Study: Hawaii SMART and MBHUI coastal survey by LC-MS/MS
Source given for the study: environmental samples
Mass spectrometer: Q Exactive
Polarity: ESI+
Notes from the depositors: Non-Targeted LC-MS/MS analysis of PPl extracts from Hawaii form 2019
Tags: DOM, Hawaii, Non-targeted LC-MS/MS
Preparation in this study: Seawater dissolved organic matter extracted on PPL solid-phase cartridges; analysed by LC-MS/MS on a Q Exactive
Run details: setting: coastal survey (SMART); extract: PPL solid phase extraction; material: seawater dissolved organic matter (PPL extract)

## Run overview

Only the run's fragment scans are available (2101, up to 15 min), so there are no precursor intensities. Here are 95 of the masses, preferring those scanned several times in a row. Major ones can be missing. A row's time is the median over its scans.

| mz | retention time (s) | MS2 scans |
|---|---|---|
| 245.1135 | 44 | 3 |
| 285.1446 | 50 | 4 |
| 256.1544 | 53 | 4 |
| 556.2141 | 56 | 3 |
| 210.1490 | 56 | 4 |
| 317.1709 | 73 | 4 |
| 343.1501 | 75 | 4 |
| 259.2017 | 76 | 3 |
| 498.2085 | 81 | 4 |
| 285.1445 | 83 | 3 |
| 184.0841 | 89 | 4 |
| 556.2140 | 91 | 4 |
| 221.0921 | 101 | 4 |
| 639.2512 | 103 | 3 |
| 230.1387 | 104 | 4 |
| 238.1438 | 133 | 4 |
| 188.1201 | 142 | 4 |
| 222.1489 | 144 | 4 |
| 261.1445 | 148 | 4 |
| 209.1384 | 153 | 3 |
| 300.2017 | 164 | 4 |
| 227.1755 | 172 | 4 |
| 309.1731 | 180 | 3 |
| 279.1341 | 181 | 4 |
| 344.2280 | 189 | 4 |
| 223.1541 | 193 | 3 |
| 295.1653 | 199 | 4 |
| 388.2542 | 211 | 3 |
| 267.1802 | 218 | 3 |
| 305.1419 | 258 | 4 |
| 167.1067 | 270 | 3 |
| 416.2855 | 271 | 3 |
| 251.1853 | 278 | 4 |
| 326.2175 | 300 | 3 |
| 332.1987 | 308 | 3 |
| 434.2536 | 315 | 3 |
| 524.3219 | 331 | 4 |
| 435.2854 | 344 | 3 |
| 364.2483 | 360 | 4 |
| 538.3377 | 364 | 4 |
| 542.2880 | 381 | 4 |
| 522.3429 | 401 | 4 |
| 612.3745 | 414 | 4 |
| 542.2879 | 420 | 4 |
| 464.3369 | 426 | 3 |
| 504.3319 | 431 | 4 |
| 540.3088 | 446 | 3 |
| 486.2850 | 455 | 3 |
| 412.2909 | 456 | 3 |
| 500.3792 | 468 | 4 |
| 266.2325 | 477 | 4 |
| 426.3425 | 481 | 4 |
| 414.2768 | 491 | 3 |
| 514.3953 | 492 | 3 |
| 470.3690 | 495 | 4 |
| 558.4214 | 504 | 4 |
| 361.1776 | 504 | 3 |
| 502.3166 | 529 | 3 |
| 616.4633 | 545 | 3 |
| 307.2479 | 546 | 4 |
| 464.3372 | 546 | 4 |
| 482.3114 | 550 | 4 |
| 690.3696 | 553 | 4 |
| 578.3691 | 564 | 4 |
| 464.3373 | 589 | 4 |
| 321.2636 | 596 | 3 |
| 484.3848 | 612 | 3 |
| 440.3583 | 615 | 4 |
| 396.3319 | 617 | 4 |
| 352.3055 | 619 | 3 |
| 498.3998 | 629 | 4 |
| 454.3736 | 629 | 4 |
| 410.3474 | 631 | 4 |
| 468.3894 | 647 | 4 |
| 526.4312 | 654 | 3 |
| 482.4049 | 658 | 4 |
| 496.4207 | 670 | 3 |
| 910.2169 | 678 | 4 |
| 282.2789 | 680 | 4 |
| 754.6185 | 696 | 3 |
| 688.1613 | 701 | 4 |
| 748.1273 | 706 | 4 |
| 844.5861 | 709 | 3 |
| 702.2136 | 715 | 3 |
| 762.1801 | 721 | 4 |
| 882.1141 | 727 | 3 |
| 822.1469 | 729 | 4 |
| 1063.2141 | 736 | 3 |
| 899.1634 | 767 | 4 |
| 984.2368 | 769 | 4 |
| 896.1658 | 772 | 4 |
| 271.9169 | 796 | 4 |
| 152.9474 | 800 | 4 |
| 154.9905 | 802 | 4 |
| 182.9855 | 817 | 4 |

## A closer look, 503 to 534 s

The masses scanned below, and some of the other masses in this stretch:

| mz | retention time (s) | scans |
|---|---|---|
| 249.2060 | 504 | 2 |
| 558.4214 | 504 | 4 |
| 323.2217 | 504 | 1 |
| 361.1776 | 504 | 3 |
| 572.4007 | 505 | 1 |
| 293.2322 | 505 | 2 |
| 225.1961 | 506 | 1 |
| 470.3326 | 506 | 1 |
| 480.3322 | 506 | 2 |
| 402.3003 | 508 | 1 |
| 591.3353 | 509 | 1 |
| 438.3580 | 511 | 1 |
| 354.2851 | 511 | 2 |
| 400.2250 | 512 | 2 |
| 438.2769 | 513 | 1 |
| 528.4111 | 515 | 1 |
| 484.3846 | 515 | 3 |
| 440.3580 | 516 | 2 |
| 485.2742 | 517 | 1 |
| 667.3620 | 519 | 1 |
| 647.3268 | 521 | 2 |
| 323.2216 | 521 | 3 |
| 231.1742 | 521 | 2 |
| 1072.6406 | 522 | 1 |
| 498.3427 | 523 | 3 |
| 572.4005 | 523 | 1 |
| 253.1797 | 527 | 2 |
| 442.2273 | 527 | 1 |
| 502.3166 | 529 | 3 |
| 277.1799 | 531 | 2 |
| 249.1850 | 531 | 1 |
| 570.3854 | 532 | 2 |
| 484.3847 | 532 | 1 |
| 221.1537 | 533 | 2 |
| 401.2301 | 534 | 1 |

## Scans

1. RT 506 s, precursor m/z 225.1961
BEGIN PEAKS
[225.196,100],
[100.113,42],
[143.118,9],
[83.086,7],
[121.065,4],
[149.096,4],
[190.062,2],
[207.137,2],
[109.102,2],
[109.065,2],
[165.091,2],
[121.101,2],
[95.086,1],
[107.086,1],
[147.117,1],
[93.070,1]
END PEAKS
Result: [M+H]+ of C13H24N2O: Dicyclohexylurea, O=C(NC1CCCCC1)NC1CCCCC1.
Chance of each structure for C13H24N2O [M+H]+:
  Dicyclohexylurea, O=C(NC1CCCCC1)NC1CCCCC1 0.92
  something else 0.08
Peak formulas, by exact mass:
  m/z 225.196 C13H25N2O+ (precursor)
  m/z 143.118 C7H15N2O+ (*NC(=O)NC1CCCCC1)
  m/z 121.065 C8H9O+
  m/z 109.102 C8H13+
  m/z 100.113 C6H14N+ (*NC1CCCCC1)
  m/z 83.086 C6H11+ (*C1CCCCC1)

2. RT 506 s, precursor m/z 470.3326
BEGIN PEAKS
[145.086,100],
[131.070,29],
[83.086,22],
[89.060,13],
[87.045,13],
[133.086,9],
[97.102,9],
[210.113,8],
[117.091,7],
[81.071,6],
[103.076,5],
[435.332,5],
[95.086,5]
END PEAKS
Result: Ion formula probably C22H48NO9+. A better scan would help confirm this.
Peak formulas, by exact mass:
  m/z 210.113 C11H16NO3+
  m/z 145.086 C7H13O3+
  m/z 133.086 C6H13O3+
  m/z 131.070 C6H11O3+
  m/z 117.091 C6H13O2+
  m/z 103.076 C5H11O2+
  m/z 97.102 C7H13+
  m/z 95.086 C7H11+
  m/z 89.060 C4H9O2+
  m/z 87.045 C4H7O2+
  m/z 83.086 C6H11+
  m/z 81.071 C6H9+

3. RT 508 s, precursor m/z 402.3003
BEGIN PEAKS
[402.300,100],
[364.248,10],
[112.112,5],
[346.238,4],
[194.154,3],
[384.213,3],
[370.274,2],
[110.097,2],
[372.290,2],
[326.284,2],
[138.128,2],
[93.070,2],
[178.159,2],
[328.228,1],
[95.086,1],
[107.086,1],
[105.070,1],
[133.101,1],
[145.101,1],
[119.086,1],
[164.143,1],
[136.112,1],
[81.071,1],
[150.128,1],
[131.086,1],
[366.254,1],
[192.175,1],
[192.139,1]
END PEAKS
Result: Ion formula probably C25H40NO3+.
Peak formulas, by exact mass:
  m/z 402.300 C25H40NO3+ (precursor)
  m/z 372.290 C24H38NO2+
  m/z 370.274 C24H36NO2+
  m/z 346.238 C21H32NO3+
  m/z 328.228 C21H30NO2+
  m/z 326.284 C23H36N+
  m/z 194.154 C12H20NO+
  m/z 192.175 C13H22N+
  m/z 192.139 C12H18NO+
  m/z 178.159 C12H20N+
  m/z 164.143 C11H18N+
  m/z 150.128 C10H16N+
  m/z 145.101 C11H13+
  m/z 138.128 C9H16N+
  m/z 136.112 C9H14N+
  m/z 133.101 C10H13+
  m/z 131.086 C10H11+
  m/z 119.086 C9H11+
  m/z 112.112 C7H14N+
  m/z 110.097 C7H12N+
  m/z 107.086 C8H11+
  m/z 105.070 C8H9+
  m/z 95.086 C7H11+
  m/z 93.070 C7H9+
  m/z 81.071 C6H9+

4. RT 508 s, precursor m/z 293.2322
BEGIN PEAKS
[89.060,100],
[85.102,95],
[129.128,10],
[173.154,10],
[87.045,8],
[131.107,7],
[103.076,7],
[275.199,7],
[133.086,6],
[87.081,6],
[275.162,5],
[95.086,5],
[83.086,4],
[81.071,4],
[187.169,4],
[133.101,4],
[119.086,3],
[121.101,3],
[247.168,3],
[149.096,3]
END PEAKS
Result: Ion C15H33O5+, likely [M+H]+ of C15H32O5; structure open.
Peak formulas, by exact mass:
  m/z 173.154 C10H21O2+
  m/z 133.086 C6H13O3+
  m/z 131.107 C7H15O2+
  m/z 129.128 C8H17O+
  m/z 103.076 C5H11O2+
  m/z 95.086 C7H11+
  m/z 89.060 C4H9O2+
  m/z 87.081 C5H11O+
  m/z 87.045 C4H7O2+
  m/z 85.102 C6H13+
  m/z 83.086 C6H11+
  m/z 81.071 C6H9+

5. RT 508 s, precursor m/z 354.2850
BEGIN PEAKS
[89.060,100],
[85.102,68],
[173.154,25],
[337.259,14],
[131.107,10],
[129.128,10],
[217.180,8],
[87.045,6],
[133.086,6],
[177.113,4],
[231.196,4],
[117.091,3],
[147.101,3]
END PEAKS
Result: Ion C17H40NO6+, likely [M+NH4]+ of C17H36O6; structure open.
Peak formulas, by exact mass:
  m/z 337.259 C17H37O6+
  m/z 177.113 C8H17O4+
  m/z 173.154 C10H21O2+
  m/z 133.086 C6H13O3+
  m/z 131.107 C7H15O2+
  m/z 129.128 C8H17O+
  m/z 89.060 C4H9O2+
  m/z 87.045 C4H7O2+
  m/z 85.102 C6H13+

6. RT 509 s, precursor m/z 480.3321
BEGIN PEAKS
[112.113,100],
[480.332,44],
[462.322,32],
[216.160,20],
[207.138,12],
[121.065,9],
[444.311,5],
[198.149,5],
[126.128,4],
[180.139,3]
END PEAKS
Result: Composition C27H46NO6+; not identified further. Likely class: Steroids and steroid derivatives.
Peak formulas, by exact mass:
  m/z 480.332 C27H46NO6+ (precursor)
  m/z 462.322 C27H44NO5+
  m/z 444.311 C27H42NO4+
  m/z 216.160 C11H22NO3+
  m/z 207.138 C13H19O2+
  m/z 198.149 C11H20NO2+
  m/z 126.128 C8H16N+
  m/z 121.065 C8H9O+
  m/z 112.113 C7H14N+

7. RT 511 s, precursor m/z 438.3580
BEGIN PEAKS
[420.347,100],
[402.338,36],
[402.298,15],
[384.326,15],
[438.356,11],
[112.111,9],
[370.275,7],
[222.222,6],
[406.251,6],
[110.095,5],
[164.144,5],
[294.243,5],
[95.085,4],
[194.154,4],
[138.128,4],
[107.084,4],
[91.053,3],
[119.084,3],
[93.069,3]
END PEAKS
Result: Ion C26H48NO4+, likely [M+H]+ of C26H47NO4; structure open.
Chance of each structure for C26H47NO4 [M+H]+:
  CCCCCC(O)C=CC=C(CCCO)CCCCC1NC(C)CCCC1CC(=O)O (in silico) 0.10
  CCCCCC(O)C=CC=C(CCCCC1NC(C)CCCC1CC=O)CC(O)CO (in silico) 0.03
  something else 0.87
Peak formulas, by exact mass:
  m/z 438.356 C26H48NO4+ (precursor)
  m/z 420.347 C26H46NO3+
  m/z 402.338 C26H44NO2+
  m/z 384.326 C26H42NO+
  m/z 294.243 C18H32NO2+
  m/z 222.222 C15H28N+
  m/z 194.154 C12H20NO+
  m/z 164.144 C11H18N+

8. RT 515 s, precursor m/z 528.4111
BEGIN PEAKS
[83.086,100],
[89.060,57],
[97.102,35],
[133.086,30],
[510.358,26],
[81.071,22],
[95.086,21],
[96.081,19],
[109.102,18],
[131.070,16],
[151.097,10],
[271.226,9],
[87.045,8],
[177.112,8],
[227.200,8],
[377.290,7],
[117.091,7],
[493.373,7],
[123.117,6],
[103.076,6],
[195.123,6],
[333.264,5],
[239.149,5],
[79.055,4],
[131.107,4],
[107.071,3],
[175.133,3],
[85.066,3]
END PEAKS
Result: Ion C26H58NO9+, likely [M+NH4]+ of C26H54O9; structure open.
Peak formulas, by exact mass:
  m/z 493.373 C26H53O8+
  m/z 239.149 C10H23O6+
  m/z 227.200 C14H27O2+
  m/z 195.123 C8H19O5+
  m/z 177.112 C8H17O4+
  m/z 151.097 C6H15O4+
  m/z 133.086 C6H13O3+
  m/z 131.070 C6H11O3+
  m/z 123.117 C9H15+
  m/z 117.091 C6H13O2+
  m/z 109.102 C8H13+
  m/z 103.076 C5H11O2+
  m/z 97.102 C7H13+
  m/z 95.086 C7H11+
  m/z 89.060 C4H9O2+
  m/z 87.045 C4H7O2+
  m/z 83.086 C6H11+
  m/z 81.071 C6H9+
  m/z 79.055 C6H7+

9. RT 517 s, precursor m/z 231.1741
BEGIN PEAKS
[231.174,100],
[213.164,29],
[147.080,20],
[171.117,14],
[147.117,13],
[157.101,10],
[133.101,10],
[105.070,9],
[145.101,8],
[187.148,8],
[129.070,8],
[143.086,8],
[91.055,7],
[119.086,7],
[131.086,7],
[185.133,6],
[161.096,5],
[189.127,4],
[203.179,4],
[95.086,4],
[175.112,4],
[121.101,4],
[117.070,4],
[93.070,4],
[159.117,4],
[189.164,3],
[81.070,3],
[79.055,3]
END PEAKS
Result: Level 3: related to the [M+H-2H2O]+ ion of 5-hydroxyculmorin, CC1(C)C(O)CCC2(C)C3C(O)CC2(C)C(O)C31, with +C (+12.0000 Da). That gives C16H23O+. The formula is firmer than the structure.
Peak formulas, by exact mass:
  m/z 231.174 C16H23O+ (precursor)
  m/z 213.164 C16H21+
  m/z 203.179 C15H23+
  m/z 189.164 C14H21+
  m/z 189.127 C13H17O+
  m/z 187.148 C14H19+
  m/z 185.133 C14H17+
  m/z 175.112 C12H15O+
  m/z 171.117 C13H15+
  m/z 161.096 C11H13O+
  m/z 159.117 C12H15+
  m/z 157.101 C12H13+
  m/z 147.117 C11H15+
  m/z 147.080 C10H11O+
  m/z 145.101 C11H13+
  m/z 143.086 C11H11+
  m/z 133.101 C10H13+
  m/z 131.086 C10H11+
  m/z 121.101 C9H13+
  m/z 119.086 C9H11+
  m/z 117.070 C9H9+
  m/z 105.070 C8H9+
  m/z 95.086 C7H11+
  m/z 93.070 C7H9+
  m/z 91.055 C7H7+
  m/z 81.070 C6H9+

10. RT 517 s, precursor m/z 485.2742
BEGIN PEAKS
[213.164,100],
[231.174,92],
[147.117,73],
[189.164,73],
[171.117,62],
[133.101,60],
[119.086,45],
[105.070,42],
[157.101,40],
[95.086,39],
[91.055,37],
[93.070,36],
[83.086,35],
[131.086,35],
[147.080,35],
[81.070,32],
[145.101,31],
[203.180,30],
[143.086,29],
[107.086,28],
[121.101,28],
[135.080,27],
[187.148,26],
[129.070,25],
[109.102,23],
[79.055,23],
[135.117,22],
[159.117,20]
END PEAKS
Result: A weak lead: MGMG 16:4, C25H40O9, [M+H]+.
Peak formulas, by exact mass:
  m/z 231.174 C16H23O+
  m/z 213.164 C16H21+
  m/z 203.180 C15H23+
  m/z 189.164 C14H21+
  m/z 187.148 C14H19+
  m/z 171.117 C13H15+
  m/z 159.117 C12H15+
  m/z 157.101 C12H13+
  m/z 147.117 C11H15+
  m/z 147.080 C10H11O+
  m/z 145.101 C11H13+
  m/z 143.086 C11H11+
  m/z 135.117 C10H15+
  m/z 135.080 C9H11O+
  m/z 133.101 C10H13+
  m/z 131.086 C10H11+
  m/z 129.070 C10H9+
  m/z 121.101 C9H13+
  m/z 119.086 C9H11+
  m/z 109.102 C8H13+
  m/z 107.086 C8H11+
  m/z 105.070 C8H9+
  m/z 95.086 C7H11+
  m/z 93.070 C7H9+
  m/z 91.055 C7H7+
  m/z 83.086 C6H11+
  m/z 81.070 C6H9+
  m/z 79.055 C6H7+

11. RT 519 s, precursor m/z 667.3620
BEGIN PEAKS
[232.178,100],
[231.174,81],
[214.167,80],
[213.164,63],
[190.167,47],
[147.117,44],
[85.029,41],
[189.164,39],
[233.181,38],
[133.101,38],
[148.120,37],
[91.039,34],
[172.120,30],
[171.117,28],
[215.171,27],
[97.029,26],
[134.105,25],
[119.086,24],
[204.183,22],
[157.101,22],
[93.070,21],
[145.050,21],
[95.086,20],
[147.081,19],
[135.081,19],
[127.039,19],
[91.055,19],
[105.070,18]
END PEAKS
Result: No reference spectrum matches. Formula: undetermined. Low-mass fragments fit 172.120 C6H14N5O+, 171.117 C13H15+, 157.101 C12H13+, 147.117 C11H15+, 145.050 C6H9O4+, 135.081 C9H11O+, 133.101 C10H13+, 127.039 C6H7O3+, 119.086 C9H11+, 105.070 C8H9+, 97.029 C5H5O2+, 95.086 C7H11+, 93.070 C7H9+, 91.055 C7H7+, 91.039 C3H7O3+, 85.029 C4H5O2+. Commonly read as 91.055 (benzyl or tropylium), though other structures fit.

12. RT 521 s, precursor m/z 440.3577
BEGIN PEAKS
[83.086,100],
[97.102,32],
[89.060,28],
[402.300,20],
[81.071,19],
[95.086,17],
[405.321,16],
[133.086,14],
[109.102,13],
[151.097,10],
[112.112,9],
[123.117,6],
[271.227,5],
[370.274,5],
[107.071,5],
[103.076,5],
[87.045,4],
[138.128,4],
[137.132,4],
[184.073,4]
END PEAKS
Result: Ion C22H50NO7+, likely [M+NH4]+ of C22H46O7; structure open.
Chance of each structure for C22H46O7 [M+NH4]+:
  OCCCCCCCCCCCCOCCOCCOCCOCCOCCO 0.11
  something else 0.89
Peak formulas, by exact mass:
  m/z 405.321 C22H45O6+
  m/z 151.097 C6H15O4+
  m/z 133.086 C6H13O3+
  m/z 123.117 C9H15+
  m/z 109.102 C8H13+
  m/z 107.071 C4H11O3+
  m/z 103.076 C5H11O2+
  m/z 97.102 C7H13+
  m/z 95.086 C7H11+
  m/z 89.060 C4H9O2+
  m/z 87.045 C4H7O2+
  m/z 83.086 C6H11+
  m/z 81.071 C6H9+

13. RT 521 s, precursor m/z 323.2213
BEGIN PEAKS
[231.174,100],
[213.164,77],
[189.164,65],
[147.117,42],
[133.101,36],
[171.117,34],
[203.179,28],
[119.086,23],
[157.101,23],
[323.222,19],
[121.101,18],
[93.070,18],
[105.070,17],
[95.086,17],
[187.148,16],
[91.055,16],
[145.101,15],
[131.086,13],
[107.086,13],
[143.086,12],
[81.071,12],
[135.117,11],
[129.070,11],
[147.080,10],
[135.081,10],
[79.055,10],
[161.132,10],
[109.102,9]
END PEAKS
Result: Composition C19H31O4+; not identified further.
Peak formulas, by exact mass:
  m/z 323.222 C19H31O4+ (precursor)
  m/z 231.174 C16H23O+
  m/z 213.164 C16H21+
  m/z 203.179 C15H23+
  m/z 189.164 C14H21+
  m/z 187.148 C14H19+
  m/z 171.117 C13H15+
  m/z 161.132 C12H17+
  m/z 157.101 C12H13+
  m/z 147.117 C11H15+
  m/z 147.080 C10H11O+
  m/z 145.101 C11H13+
  m/z 143.086 C11H11+
  m/z 135.117 C10H15+
  m/z 135.081 C9H11O+
  m/z 133.101 C10H13+
  m/z 131.086 C10H11+
  m/z 129.070 C10H9+
  m/z 121.101 C9H13+
  m/z 119.086 C9H11+
  m/z 109.102 C8H13+
  m/z 107.086 C8H11+
  m/z 105.070 C8H9+
  m/z 95.086 C7H11+
  m/z 93.070 C7H9+
  m/z 91.055 C7H7+
  m/z 81.071 C6H9+
  m/z 79.055 C6H7+

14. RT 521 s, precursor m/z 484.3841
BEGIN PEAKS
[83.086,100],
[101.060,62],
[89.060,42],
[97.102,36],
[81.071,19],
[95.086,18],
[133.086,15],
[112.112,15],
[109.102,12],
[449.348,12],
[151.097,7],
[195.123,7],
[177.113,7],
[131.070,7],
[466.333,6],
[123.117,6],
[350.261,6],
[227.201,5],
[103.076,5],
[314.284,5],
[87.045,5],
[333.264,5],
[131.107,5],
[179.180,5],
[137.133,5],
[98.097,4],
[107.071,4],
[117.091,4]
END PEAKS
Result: Ion C24H54NO8+, likely [M+NH4]+ of C24H50O8; structure open.
Chance of each structure for C24H50O8 [M+NH4]+:
  OCCCCCCCCCCCCOCCOCCOCCOCCOCCOCCO 0.37
  CCCCCCCCCCC(O)COCCOCCOCCOCCOCCOCCO 0.04
  something else 0.59
Peak formulas, by exact mass:
  m/z 449.348 C24H49O7+
  m/z 227.201 C14H27O2+
  m/z 195.123 C8H19O5+
  m/z 179.180 C13H23+
  m/z 177.113 C8H17O4+
  m/z 151.097 C6H15O4+
  m/z 137.133 C10H17+
  m/z 133.086 C6H13O3+
  m/z 131.107 C7H15O2+
  m/z 131.070 C6H11O3+
  m/z 123.117 C9H15+
  m/z 109.102 C8H13+
  m/z 103.076 C5H11O2+
  m/z 101.060 C5H9O2+
  m/z 97.102 C7H13+
  m/z 95.086 C7H11+
  m/z 89.060 C4H9O2+
  m/z 87.045 C4H7O2+
  m/z 83.086 C6H11+
  m/z 81.071 C6H9+

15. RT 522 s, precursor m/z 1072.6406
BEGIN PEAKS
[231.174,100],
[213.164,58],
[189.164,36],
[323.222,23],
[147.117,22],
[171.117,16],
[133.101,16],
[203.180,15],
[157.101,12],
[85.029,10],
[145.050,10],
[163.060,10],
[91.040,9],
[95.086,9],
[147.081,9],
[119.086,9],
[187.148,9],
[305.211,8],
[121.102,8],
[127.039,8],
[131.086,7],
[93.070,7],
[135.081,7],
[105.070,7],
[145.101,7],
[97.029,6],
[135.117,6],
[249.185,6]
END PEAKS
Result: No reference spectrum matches. Formula: undetermined. Low-mass fragments fit 171.117 C13H15+, 163.060 C6H11O5+, 157.101 C12H13+, 147.117 C11H15+, 145.101 C11H13+, 145.050 C6H9O4+, 135.117 C10H15+, 135.081 C9H11O+, 133.101 C10H13+, 131.086 C10H11+, 127.039 C6H7O3+, 121.102 C9H13+, 119.086 C9H11+, 105.070 C8H9+, 97.029 C5H5O2+, 95.086 C7H11+, 93.070 C7H9+, 91.040 C3H7O3+, 85.029 C4H5O2+.

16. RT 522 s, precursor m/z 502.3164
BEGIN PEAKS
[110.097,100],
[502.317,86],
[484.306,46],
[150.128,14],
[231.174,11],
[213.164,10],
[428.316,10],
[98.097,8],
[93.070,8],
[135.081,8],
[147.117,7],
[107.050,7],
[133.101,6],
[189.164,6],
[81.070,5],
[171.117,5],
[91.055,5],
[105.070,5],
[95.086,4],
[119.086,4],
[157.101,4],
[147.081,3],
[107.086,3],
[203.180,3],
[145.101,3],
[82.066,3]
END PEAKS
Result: Composition C29H44NO6+; not identified further.
Peak formulas, by exact mass:
  m/z 502.317 C29H44NO6+ (precursor)
  m/z 484.306 C29H42NO5+
  m/z 428.316 C27H42NO3+
  m/z 231.174 C16H23O+
  m/z 213.164 C16H21+
  m/z 189.164 C14H21+
  m/z 171.117 C13H15+
  m/z 150.128 C10H16N+
  m/z 147.117 C11H15+
  m/z 135.081 C9H11O+
  m/z 133.101 C10H13+
  m/z 119.086 C9H11+
  m/z 110.097 C7H12N+
  m/z 107.050 C7H7O+
  m/z 105.070 C8H9+
  m/z 98.097 C6H12N+
  m/z 95.086 C7H11+
  m/z 93.070 C7H9+
  m/z 91.055 C7H7+
  m/z 81.070 C6H9+

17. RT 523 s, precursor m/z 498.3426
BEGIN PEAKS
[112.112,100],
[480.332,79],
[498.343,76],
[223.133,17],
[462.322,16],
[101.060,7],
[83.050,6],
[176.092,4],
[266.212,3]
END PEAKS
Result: Ion C27H48NO7+, likely [M+H]+ of C27H47NO7; structure open.
Peak formulas, by exact mass:
  m/z 498.343 C27H48NO7+ (precursor)
  m/z 480.332 C27H46NO6+
  m/z 462.322 C27H44NO5+
  m/z 223.133 C13H19O3+
  m/z 176.092 C7H14NO4+
  m/z 112.112 C7H14N+
  m/z 101.060 C5H9O2+
  m/z 83.050 C5H7O+

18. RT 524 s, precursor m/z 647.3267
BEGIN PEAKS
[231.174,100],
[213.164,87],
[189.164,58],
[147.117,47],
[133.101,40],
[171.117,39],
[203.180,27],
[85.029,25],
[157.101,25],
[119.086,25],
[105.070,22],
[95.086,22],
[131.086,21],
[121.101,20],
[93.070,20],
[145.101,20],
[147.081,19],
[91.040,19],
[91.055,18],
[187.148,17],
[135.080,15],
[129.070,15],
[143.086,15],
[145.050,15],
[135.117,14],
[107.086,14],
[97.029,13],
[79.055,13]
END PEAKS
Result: Ion formula probably C31H51O14+.
Peak formulas, by exact mass:
  m/z 231.174 C16H23O+
  m/z 213.164 C16H21+
  m/z 203.180 C15H23+
  m/z 189.164 C14H21+
  m/z 187.148 C14H19+
  m/z 171.117 C13H15+
  m/z 157.101 C12H13+
  m/z 147.117 C11H15+
  m/z 147.081 C10H11O+
  m/z 145.101 C11H13+
  m/z 145.050 C6H9O4+
  m/z 143.086 C11H11+
  m/z 135.117 C10H15+
  m/z 135.080 C9H11O+
  m/z 133.101 C10H13+
  m/z 131.086 C10H11+
  m/z 129.070 C10H9+
  m/z 121.101 C9H13+
  m/z 119.086 C9H11+
  m/z 107.086 C8H11+
  m/z 105.070 C8H9+
  m/z 97.029 C5H5O2+
  m/z 95.086 C7H11+
  m/z 93.070 C7H9+
  m/z 91.055 C7H7+
  m/z 91.040 C3H7O3+
  m/z 85.029 C4H5O2+
  m/z 79.055 C6H7+

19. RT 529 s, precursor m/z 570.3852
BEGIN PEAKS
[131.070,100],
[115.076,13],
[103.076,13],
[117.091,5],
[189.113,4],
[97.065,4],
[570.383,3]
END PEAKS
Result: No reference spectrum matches. Formula candidates: C27H56NO11+ 0.76. The first would be C27H52O11 as [M+NH4]+. Under C27H56NO11+: fragment formulas: 189.113 C9H17O4+, 131.070 C6H11O3+, 117.091 C6H13O2+, 115.076 C6H11O2+, 103.076 C5H11O2+.

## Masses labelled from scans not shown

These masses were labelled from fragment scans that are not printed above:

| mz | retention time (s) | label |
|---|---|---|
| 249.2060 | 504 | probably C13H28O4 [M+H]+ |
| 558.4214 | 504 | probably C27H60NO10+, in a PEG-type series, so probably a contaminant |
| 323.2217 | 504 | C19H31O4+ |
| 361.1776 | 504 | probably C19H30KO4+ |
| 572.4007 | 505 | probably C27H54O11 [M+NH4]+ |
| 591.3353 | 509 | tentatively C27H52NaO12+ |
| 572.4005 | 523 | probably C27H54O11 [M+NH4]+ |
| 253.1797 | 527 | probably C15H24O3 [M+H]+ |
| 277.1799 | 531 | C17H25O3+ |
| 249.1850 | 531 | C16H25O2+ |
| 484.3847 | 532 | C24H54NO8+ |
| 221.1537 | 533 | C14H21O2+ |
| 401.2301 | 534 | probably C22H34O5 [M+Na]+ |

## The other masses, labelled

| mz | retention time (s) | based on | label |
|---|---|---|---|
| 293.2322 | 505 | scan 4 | probably C15H32O5 [M+H]+ |
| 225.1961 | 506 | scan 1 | Dicyclohexylurea, C13H24N2O [M+H]+, usually a lab contaminant |
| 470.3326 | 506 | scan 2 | tentatively C22H48NO9+ |
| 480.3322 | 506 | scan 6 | C27H46NO6+ |
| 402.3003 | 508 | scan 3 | tentatively C25H40NO3+ |
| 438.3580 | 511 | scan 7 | probably C26H47NO4 [M+H]+ |
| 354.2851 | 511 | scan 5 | probably C17H36O6 [M+NH4]+ |
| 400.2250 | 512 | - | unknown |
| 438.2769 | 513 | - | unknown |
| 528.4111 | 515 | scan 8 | probably C26H54O9 [M+NH4]+ |
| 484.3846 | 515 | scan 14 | probably C24H50O8 [M+NH4]+ |
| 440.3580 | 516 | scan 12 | probably C22H46O7 [M+NH4]+ |
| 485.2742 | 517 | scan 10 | tentatively MGMG 16:4, C25H40O9 [M+H]+ |
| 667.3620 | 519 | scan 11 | unknown |
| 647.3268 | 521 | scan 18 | tentatively C31H51O14+ |
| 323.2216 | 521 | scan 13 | C19H31O4+ |
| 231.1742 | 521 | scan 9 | C16H23O+ |
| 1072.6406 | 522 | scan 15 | unknown |
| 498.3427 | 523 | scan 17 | probably C27H47NO7 [M+H]+ |
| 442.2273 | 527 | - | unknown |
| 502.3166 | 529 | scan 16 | C29H44NO6+ |
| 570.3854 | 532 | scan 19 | unknown |